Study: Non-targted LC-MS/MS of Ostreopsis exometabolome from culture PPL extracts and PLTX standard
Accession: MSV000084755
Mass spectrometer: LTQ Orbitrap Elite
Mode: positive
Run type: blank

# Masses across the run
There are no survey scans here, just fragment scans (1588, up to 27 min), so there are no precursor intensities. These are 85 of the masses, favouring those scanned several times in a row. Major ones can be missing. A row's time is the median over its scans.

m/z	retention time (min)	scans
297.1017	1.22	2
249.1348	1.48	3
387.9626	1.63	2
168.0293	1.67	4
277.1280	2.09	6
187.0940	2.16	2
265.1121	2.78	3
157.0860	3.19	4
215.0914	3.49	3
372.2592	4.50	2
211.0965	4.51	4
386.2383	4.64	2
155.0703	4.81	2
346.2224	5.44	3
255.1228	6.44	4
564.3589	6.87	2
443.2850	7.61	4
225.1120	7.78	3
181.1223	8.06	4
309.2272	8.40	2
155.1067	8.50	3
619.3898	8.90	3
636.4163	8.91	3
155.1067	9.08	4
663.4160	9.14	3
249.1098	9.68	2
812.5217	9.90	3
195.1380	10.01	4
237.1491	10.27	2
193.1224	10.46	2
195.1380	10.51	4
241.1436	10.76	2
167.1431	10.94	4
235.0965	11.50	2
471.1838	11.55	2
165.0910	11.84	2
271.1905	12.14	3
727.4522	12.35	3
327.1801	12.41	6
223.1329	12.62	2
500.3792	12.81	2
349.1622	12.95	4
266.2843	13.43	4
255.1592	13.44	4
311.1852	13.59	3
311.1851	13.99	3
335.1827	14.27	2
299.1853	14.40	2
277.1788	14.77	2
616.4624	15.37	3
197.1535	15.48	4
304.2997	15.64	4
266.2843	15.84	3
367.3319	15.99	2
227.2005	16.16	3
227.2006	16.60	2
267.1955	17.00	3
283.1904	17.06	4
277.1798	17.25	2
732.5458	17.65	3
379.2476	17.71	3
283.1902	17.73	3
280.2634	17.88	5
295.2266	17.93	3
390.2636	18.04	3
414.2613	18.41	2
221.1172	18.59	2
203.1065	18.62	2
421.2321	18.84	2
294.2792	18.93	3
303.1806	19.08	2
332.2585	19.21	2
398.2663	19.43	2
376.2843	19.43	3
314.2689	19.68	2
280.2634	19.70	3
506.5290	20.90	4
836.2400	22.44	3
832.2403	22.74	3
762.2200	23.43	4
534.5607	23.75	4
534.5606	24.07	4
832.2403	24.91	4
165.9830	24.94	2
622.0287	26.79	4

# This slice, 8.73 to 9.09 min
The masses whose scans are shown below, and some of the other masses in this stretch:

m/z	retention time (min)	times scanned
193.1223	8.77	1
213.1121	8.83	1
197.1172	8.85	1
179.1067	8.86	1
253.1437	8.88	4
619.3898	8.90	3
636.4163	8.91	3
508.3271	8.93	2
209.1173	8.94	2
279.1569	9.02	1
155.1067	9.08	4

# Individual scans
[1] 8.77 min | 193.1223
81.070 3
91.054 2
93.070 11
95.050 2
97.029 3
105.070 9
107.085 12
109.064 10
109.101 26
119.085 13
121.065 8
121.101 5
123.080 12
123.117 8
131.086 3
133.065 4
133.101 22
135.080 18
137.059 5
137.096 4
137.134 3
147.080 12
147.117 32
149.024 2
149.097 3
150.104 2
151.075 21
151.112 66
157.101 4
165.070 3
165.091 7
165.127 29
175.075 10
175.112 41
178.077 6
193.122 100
Composition C12H17O2+; not identified further. (p = 1.00).
Peak assignments:
193.122 C12H17O2+ (precursor)
175.112 C12H15O+ (H2O lost)
165.127 C11H17O+ (CO lost)
165.091 C10H13O2+ (C2H4 lost)
157.101 C12H13+ (2 H2O lost)
151.112 C10H15O+ (C2H2O lost)
151.075 C9H11O2+ (C3H6 lost)
149.097 C10H13O+ (C2H4O lost)
147.117 C11H15+ (CH2O2 lost)
147.080 C10H11O+ (C2H6O lost)
137.096 C9H13O+ (C3H4O lost)
137.059 C8H9O2+ (C4H8 lost)
135.080 C9H11O+ (C3H6O lost)
133.101 C10H13+ (C2H4O2 lost)
133.065 C9H9O+ (C3H8O lost)
123.117 C9H15+ (C3H2O2 lost)
123.080 C8H11O+ (C4H6O lost)
121.101 C9H13+ (C3H4O2 lost)
121.065 C8H9O+ (C4H8O lost)
119.085 C9H11+ (C3H6O2 lost)
109.101 C8H13+ (C4H4O2 lost)
109.064 C7H9O+ (C5H8O lost)
107.085 C8H11+ (C4H6O2 lost)
105.070 C8H9+ (C4H8O2 lost)
97.029 C5H5O2+ (C7H12 lost)
93.070 C7H9+
81.070 C6H9+

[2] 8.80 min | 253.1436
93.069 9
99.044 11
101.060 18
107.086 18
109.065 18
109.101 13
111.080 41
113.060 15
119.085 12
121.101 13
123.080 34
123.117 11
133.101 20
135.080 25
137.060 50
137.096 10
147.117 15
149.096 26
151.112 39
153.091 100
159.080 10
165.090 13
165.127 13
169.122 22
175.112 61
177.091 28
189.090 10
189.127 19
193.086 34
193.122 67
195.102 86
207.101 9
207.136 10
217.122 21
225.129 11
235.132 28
Composition C14H21O4+; not identified further. (p = 0.99).
Peak assignments:
235.132 C14H19O3+ (H2O lost)
217.122 C14H17O2+ (2 H2O lost)
207.101 C12H15O3+ (C2H6O lost)
195.102 C11H15O3+ (C3H6O lost)
193.122 C12H17O2+ (C2H4O2 lost)
193.086 C11H13O3+ (C3H8O lost)
189.127 C13H17O+ (CH2O2 + H2O lost)
189.090 C12H13O2+
177.091 C11H13O2+ (C3H8O2 lost)
175.112 C12H15O+ (C2H6O3 lost)
169.122 C10H17O2+ (C4H4O2 lost)
165.127 C11H17O+ (C3H4O3 lost)
165.090 C10H13O2+ (C4H8O2 lost)
159.080 C11H11O+
153.091 C9H13O2+
151.112 C10H15O+
149.096 C10H13O+
147.117 C11H15+
137.096 C9H13O+
137.060 C8H9O2+
135.080 C9H11O+
133.101 C10H13+
123.117 C9H15+
123.080 C8H11O+
121.101 C9H13+
119.085 C9H11+
113.060 C6H9O2+
111.080 C7H11O+
109.101 C8H13+
109.065 C7H9O+
107.086 C8H11+
101.060 C5H9O2+
99.044 C5H7O2+
93.069 C7H9+

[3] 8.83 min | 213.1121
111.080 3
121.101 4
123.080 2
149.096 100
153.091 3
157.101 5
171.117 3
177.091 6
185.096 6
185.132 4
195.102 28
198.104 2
Likely formula C11H16O4 ([M+H]+, ion C11H17O4+). (p = 0.89).
Ranked candidates for C11H16O4 [M+H]+:
16% Dehydro-piliformic-acid, C=CCCCC=C(C(=O)O)C(C)C(=O)O
4% 3,4-Methyleneazelaic acid, C=C(CCCCC(=O)O)C(=C)CC(=O)O
80% other
Peak assignments:
195.102 C11H15O3+ (H2O lost)
177.091 C11H13O2+ (2 H2O lost)
149.096 C10H13O+ (CH2O2 + H2O lost)
121.101 C9H13+ (C2H4O4 lost)

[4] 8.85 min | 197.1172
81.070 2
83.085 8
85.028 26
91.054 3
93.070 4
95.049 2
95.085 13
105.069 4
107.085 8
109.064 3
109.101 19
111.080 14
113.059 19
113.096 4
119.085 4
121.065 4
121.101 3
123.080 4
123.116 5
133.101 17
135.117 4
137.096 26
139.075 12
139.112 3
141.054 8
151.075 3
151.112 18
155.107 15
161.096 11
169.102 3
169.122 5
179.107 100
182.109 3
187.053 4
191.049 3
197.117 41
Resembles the [M+H-H2O]+ spectrum of 5-(6-Methyl-6-hydroxyheptyl)furan-2(5H)-one (CC(C)(O)CCCCCC1C=CC(=O)O1, m/z 195.1380); the precursor differs by +O -CH2. Ion formula C11H17O3+. The scaffold is a hypothesis.
Peak assignments:
197.117 C11H17O3+ (precursor)
179.107 C11H15O2+ (H2O lost)
161.096 C11H13O+ (2 H2O lost)
151.112 C10H15O+ (CH2O2 lost)
151.075 C9H11O2+ (C2H6O lost)
141.054 C7H9O3+ (C4H8 lost)
139.075 C8H11O2+ (C3H6O lost)
137.096 C9H13O+ (C2H4O2 lost)
135.117 C10H15+ (CH2O3 lost)
133.101 C10H13+ (CH2O2 + H2O lost)
123.116 C9H15+ (C2H2O3 lost)
123.080 C8H11O+ (C3H6O2 lost)
121.101 C9H13+ (C2H4O3 lost)
121.065 C8H9O+ (C3H8O2 lost)
119.085 C9H11+ (C2H6O3 lost)
113.059 C6H9O2+ (C5H8O lost)
111.080 C7H11O+ (C4H6O2 lost)
109.101 C8H13+ (C3H4O3 lost)
109.064 C7H9O+ (C4H8O2 lost)
107.085 C8H11+ (C3H6O3 lost)
105.069 C8H9+ (C3H8O3 lost)
95.085 C7H11+
95.049 C6H7O+
93.070 C7H9+
85.028 C4H5O2+
83.085 C6H11+
81.070 C6H9+

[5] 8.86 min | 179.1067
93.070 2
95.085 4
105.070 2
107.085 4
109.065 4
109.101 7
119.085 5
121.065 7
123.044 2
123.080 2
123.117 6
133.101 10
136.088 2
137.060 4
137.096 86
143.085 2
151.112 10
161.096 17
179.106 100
Composition C11H15O2+; not identified further. (p = 1.00).
Peak assignments:
179.106 C11H15O2+ (precursor)
161.096 C11H13O+ (H2O lost)
151.112 C10H15O+ (CO lost)
137.096 C9H13O+ (C2H2O lost)
137.060 C8H9O2+ (C3H6 lost)
133.101 C10H13+ (CH2O2 lost)
123.117 C9H15+ (C2O2 lost)
121.065 C8H9O+ (C3H6O lost)
119.085 C9H11+ (C2H4O2 lost)
109.101 C8H13+ (C3H2O2 lost)
109.065 C7H9O+ (C4H6O lost)
107.085 C8H11+ (C3H4O2 lost)
95.085 C7H11+ (C4H4O2 lost)

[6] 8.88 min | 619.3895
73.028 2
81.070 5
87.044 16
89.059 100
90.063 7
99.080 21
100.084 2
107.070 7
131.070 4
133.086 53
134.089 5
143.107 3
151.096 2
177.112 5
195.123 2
Tentative composition C28H59O14+. (p = 0.65).
Peak assignments:
177.112 C8H17O4+
133.086 C6H13O3+
107.070 C4H11O3+
99.080 C6H11O+
89.059 C4H9O2+
87.044 C4H7O2+
81.070 C6H9+

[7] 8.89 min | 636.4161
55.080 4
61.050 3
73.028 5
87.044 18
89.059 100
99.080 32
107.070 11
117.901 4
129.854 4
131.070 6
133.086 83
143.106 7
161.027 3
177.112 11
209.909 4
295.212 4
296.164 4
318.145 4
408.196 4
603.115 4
Likely formula C28H58O14 ([M+NH4]+, ion C28H62NO14+). (p = 0.95).
Peak assignments:
177.112 C8H17O4+
143.106 C8H15O2+
133.086 C6H13O3+
131.070 C6H11O3+
107.070 C4H11O3+
99.080 C6H11O+
89.059 C4H9O2+
87.044 C4H7O2+
73.028 C3H5O2+

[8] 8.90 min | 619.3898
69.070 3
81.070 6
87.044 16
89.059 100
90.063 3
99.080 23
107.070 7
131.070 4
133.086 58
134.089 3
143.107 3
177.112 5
Comes out with scan 7, and the two masses fit one molecule, C28H58O14, as [M+NH4]+ there and [M+H]+ here. That would make the ion C28H59O14+.
Peak assignments:
177.112 C8H17O4+
133.086 C6H13O3+
131.070 C6H11O3+
107.070 C4H11O3+
99.080 C6H11O+
89.059 C4H9O2+
87.044 C4H7O2+
81.070 C6H9+

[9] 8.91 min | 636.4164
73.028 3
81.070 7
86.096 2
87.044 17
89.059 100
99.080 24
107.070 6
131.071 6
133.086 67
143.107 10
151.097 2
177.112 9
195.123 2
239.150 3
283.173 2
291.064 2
Likely formula C28H58O14 ([M+NH4]+, ion C28H62NO14+). (p = 0.97).
Peak assignments:
177.112 C8H17O4+
143.107 C8H15O2+
133.086 C6H13O3+
131.071 C6H11O3+
107.070 C4H11O3+
99.080 C6H11O+
89.059 C4H9O2+
87.044 C4H7O2+
81.070 C6H9+

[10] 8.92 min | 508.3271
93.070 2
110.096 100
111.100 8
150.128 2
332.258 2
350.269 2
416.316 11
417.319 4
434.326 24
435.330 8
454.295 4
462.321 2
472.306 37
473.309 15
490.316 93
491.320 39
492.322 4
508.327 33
Likely formula C28H45NO7 ([M+H]+, ion C28H46NO7+). (p = 0.80).
Peak assignments:
508.327 C28H46NO7+ (precursor)
490.316 C28H44NO6+ (H2O lost)
472.306 C28H42NO5+ (2 H2O lost)
454.295 C28H40NO4+ (3 H2O lost)
434.326 C26H44NO4+ (C2H2O3 lost)
416.316 C26H42NO3+ (C2H4O4 lost)
110.096 C7H12N+

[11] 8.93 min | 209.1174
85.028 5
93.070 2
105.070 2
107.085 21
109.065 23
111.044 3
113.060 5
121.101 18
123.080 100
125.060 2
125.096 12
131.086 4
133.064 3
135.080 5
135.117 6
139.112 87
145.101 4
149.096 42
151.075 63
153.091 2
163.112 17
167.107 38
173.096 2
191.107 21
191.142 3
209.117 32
Composition C12H17O3+; not identified further. (p = 1.00).
Peak assignments:
209.117 C12H17O3+ (precursor)
191.107 C12H15O2+ (H2O lost)
167.107 C10H15O2+ (C2H2O lost)
163.112 C11H15O+ (CH2O2 lost)
151.075 C9H11O2+ (C3H6O lost)
149.096 C10H13O+ (C2H4O2 lost)
145.101 C11H13+ (CH2O2 + H2O lost)
139.112 C9H15O+ (C3H2O2 lost)
135.117 C10H15+ (C2H2O3 lost)
135.080 C9H11O+ (C3H6O2 lost)
131.086 C10H11+ (C2H6O3 lost)
125.096 C8H13O+ (C4H4O2 lost)
123.080 C8H11O+ (C4H6O2 lost)
121.101 C9H13+ (C3H4O3 lost)
113.060 C6H9O2+ (C6H8O lost)
109.065 C7H9O+
107.085 C8H11+
85.028 C4H5O2+

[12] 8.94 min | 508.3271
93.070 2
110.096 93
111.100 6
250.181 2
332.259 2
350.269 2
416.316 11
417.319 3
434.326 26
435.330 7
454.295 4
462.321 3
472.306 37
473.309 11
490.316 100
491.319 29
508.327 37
Composition C28H46NO7+; not identified further. (p = 0.99).
Peak assignments:
508.327 C28H46NO7+ (precursor)
490.316 C28H44NO6+ (H2O lost)
472.306 C28H42NO5+ (2 H2O lost)
434.326 C26H44NO4+ (C2H2O3 lost)
416.316 C26H42NO3+ (C2H4O4 lost)
110.096 C7H12N+

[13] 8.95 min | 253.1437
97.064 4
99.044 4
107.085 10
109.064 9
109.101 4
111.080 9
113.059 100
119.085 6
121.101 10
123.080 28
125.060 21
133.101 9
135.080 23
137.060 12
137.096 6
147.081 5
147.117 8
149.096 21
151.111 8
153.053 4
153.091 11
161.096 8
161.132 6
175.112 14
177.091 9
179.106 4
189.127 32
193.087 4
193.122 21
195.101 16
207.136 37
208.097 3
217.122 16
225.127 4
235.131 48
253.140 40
Composition C14H21O4+; not identified further. (p = 0.99).
Peak assignments:
253.140 C14H21O4+ (precursor)
217.122 C14H17O2+ (2 H2O lost)
195.101 C11H15O3+ (C3H6O lost)
193.122 C12H17O2+ (C2H4O2 lost)
189.127 C13H17O+ (CH2O2 + H2O lost)
177.091 C11H13O2+ (C3H8O2 lost)
175.112 C12H15O+ (C2H6O3 lost)
161.132 C12H17+ (C2H4O4 lost)
161.096 C11H13O+ (C3H8O3 lost)
153.091 C9H13O2+
151.111 C10H15O+
149.096 C10H13O+
147.117 C11H15+
147.081 C10H11O+
137.096 C9H13O+
137.060 C8H9O2+
135.080 C9H11O+
133.101 C10H13+
125.060 C7H9O2+
123.080 C8H11O+
121.101 C9H13+
119.085 C9H11+
113.059 C6H9O2+
111.080 C7H11O+
109.064 C7H9O+
107.085 C8H11+
97.064 C6H9O+

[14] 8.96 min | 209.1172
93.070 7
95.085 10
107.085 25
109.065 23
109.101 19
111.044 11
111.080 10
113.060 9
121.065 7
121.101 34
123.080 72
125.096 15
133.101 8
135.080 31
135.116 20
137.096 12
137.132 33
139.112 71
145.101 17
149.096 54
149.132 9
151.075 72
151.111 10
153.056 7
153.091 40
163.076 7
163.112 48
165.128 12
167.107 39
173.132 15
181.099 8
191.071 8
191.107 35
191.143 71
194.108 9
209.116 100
Composition C12H17O3+; not identified further. (p = 1.00).
Peak assignments:
209.116 C12H17O3+ (precursor)
191.107 C12H15O2+ (H2O lost)
167.107 C10H15O2+ (C2H2O lost)
165.128 C11H17O+ (CO2 lost)
163.112 C11H15O+ (CH2O2 lost)
153.091 C9H13O2+ (C3H4O lost)
151.111 C10H15O+ (C2H2O2 lost)
151.075 C9H11O2+ (C3H6O lost)
149.096 C10H13O+ (C2H4O2 lost)
145.101 C11H13+ (CH2O2 + H2O lost)
139.112 C9H15O+ (C3H2O2 lost)
137.132 C10H17+ (C2O3 lost)
137.096 C9H13O+ (C3H4O2 lost)
135.116 C10H15+ (C2H2O3 lost)
135.080 C9H11O+ (C3H6O2 lost)
133.101 C10H13+ (C2H4O3 lost)
125.096 C8H13O+ (C4H4O2 lost)
123.080 C8H11O+ (C4H6O2 lost)
121.101 C9H13+ (C3H4O3 lost)
121.065 C8H9O+ (C4H8O2 lost)
113.060 C6H9O2+ (C6H8O lost)
111.080 C7H11O+ (C5H6O2 lost)
111.044 C6H7O2+ (C6H10O lost)
109.101 C8H13+
109.065 C7H9O+
107.085 C8H11+
95.085 C7H11+
93.070 C7H9+

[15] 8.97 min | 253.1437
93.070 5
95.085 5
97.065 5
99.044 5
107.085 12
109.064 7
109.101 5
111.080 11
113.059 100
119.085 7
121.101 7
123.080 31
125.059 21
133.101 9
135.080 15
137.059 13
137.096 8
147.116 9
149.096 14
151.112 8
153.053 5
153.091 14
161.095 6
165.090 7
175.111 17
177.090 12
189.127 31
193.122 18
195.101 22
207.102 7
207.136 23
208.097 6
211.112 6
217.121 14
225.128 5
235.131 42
Composition C14H21O4+; not identified further. (p = 0.99).
Peak assignments:
235.131 C14H19O3+ (H2O lost)
217.121 C14H17O2+ (2 H2O lost)
195.101 C11H15O3+ (C3H6O lost)
193.122 C12H17O2+ (C2H4O2 lost)
189.127 C13H17O+ (CH2O2 + H2O lost)
177.090 C11H13O2+ (C3H8O2 lost)
175.111 C12H15O+ (C2H6O3 lost)
165.090 C10H13O2+ (C4H8O2 lost)
161.095 C11H13O+ (C3H8O3 lost)
153.091 C9H13O2+
151.112 C10H15O+
149.096 C10H13O+
147.116 C11H15+
137.096 C9H13O+
137.059 C8H9O2+
135.080 C9H11O+
133.101 C10H13+
125.059 C7H9O2+
123.080 C8H11O+
121.101 C9H13+
119.085 C9H11+
113.059 C6H9O2+
111.080 C7H11O+
109.101 C8H13+
109.064 C7H9O+
107.085 C8H11+
99.044 C5H7O2+
97.065 C6H9O+
95.085 C7H11+
93.070 C7H9+

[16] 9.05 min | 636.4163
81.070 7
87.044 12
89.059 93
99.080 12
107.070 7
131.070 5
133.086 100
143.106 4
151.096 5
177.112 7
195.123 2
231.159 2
Likely formula C28H58O14 ([M+NH4]+, ion C28H62NO14+). (p = 0.98).
Peak assignments:
177.112 C8H17O4+
151.096 C6H15O4+
143.106 C8H15O2+
133.086 C6H13O3+
131.070 C6H11O3+
107.070 C4H11O3+
99.080 C6H11O+
89.059 C4H9O2+
87.044 C4H7O2+
81.070 C6H9+

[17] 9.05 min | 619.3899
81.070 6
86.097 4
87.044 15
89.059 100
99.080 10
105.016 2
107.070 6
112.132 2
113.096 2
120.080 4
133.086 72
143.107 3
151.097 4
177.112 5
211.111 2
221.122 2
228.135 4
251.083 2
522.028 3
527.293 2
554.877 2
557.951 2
Elutes with scan 7, and together they fit one molecule, C28H58O14, as [M+NH4]+ there and [M+H]+ here. The ion is then C28H59O14+.
Peak assignments:
177.112 C8H17O4+
151.097 C6H15O4+
133.086 C6H13O3+
107.070 C4H11O3+
99.080 C6H11O+
89.059 C4H9O2+
87.044 C4H7O2+
81.070 C6H9+

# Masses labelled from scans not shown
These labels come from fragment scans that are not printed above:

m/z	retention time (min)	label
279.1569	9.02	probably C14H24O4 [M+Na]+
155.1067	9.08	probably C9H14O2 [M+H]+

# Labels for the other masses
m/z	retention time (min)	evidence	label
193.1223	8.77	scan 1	C12H17O2+
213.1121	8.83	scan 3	probably C11H16O4 [M+H]+
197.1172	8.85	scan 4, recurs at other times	C11H17O3+ (perhaps background, or a peak's tail)
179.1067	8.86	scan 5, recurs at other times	C11H15O2+ (perhaps background, or a peak's tail)
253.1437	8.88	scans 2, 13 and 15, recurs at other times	C14H21O4+ (perhaps background, or a peak's tail)
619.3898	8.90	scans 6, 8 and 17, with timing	probably [M+H]+ of the molecule that gives 636.4163 (C28H58O14), in a PEG-type series, so probably a contaminant
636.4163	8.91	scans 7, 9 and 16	probably C28H58O14 [M+NH4]+, in a PEG-type series, so probably a contaminant
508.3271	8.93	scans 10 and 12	probably C28H45NO7 [M+H]+
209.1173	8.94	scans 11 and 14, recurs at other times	C12H17O3+ (perhaps background, or a peak's tail)

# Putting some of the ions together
- At 8.91 min, 2 masses probably come from one molecule, C28H58O14, in a PEG-type series, so probably a contaminant: 636.4163 [M+NH4]+ and 619.3898 [M+H]+.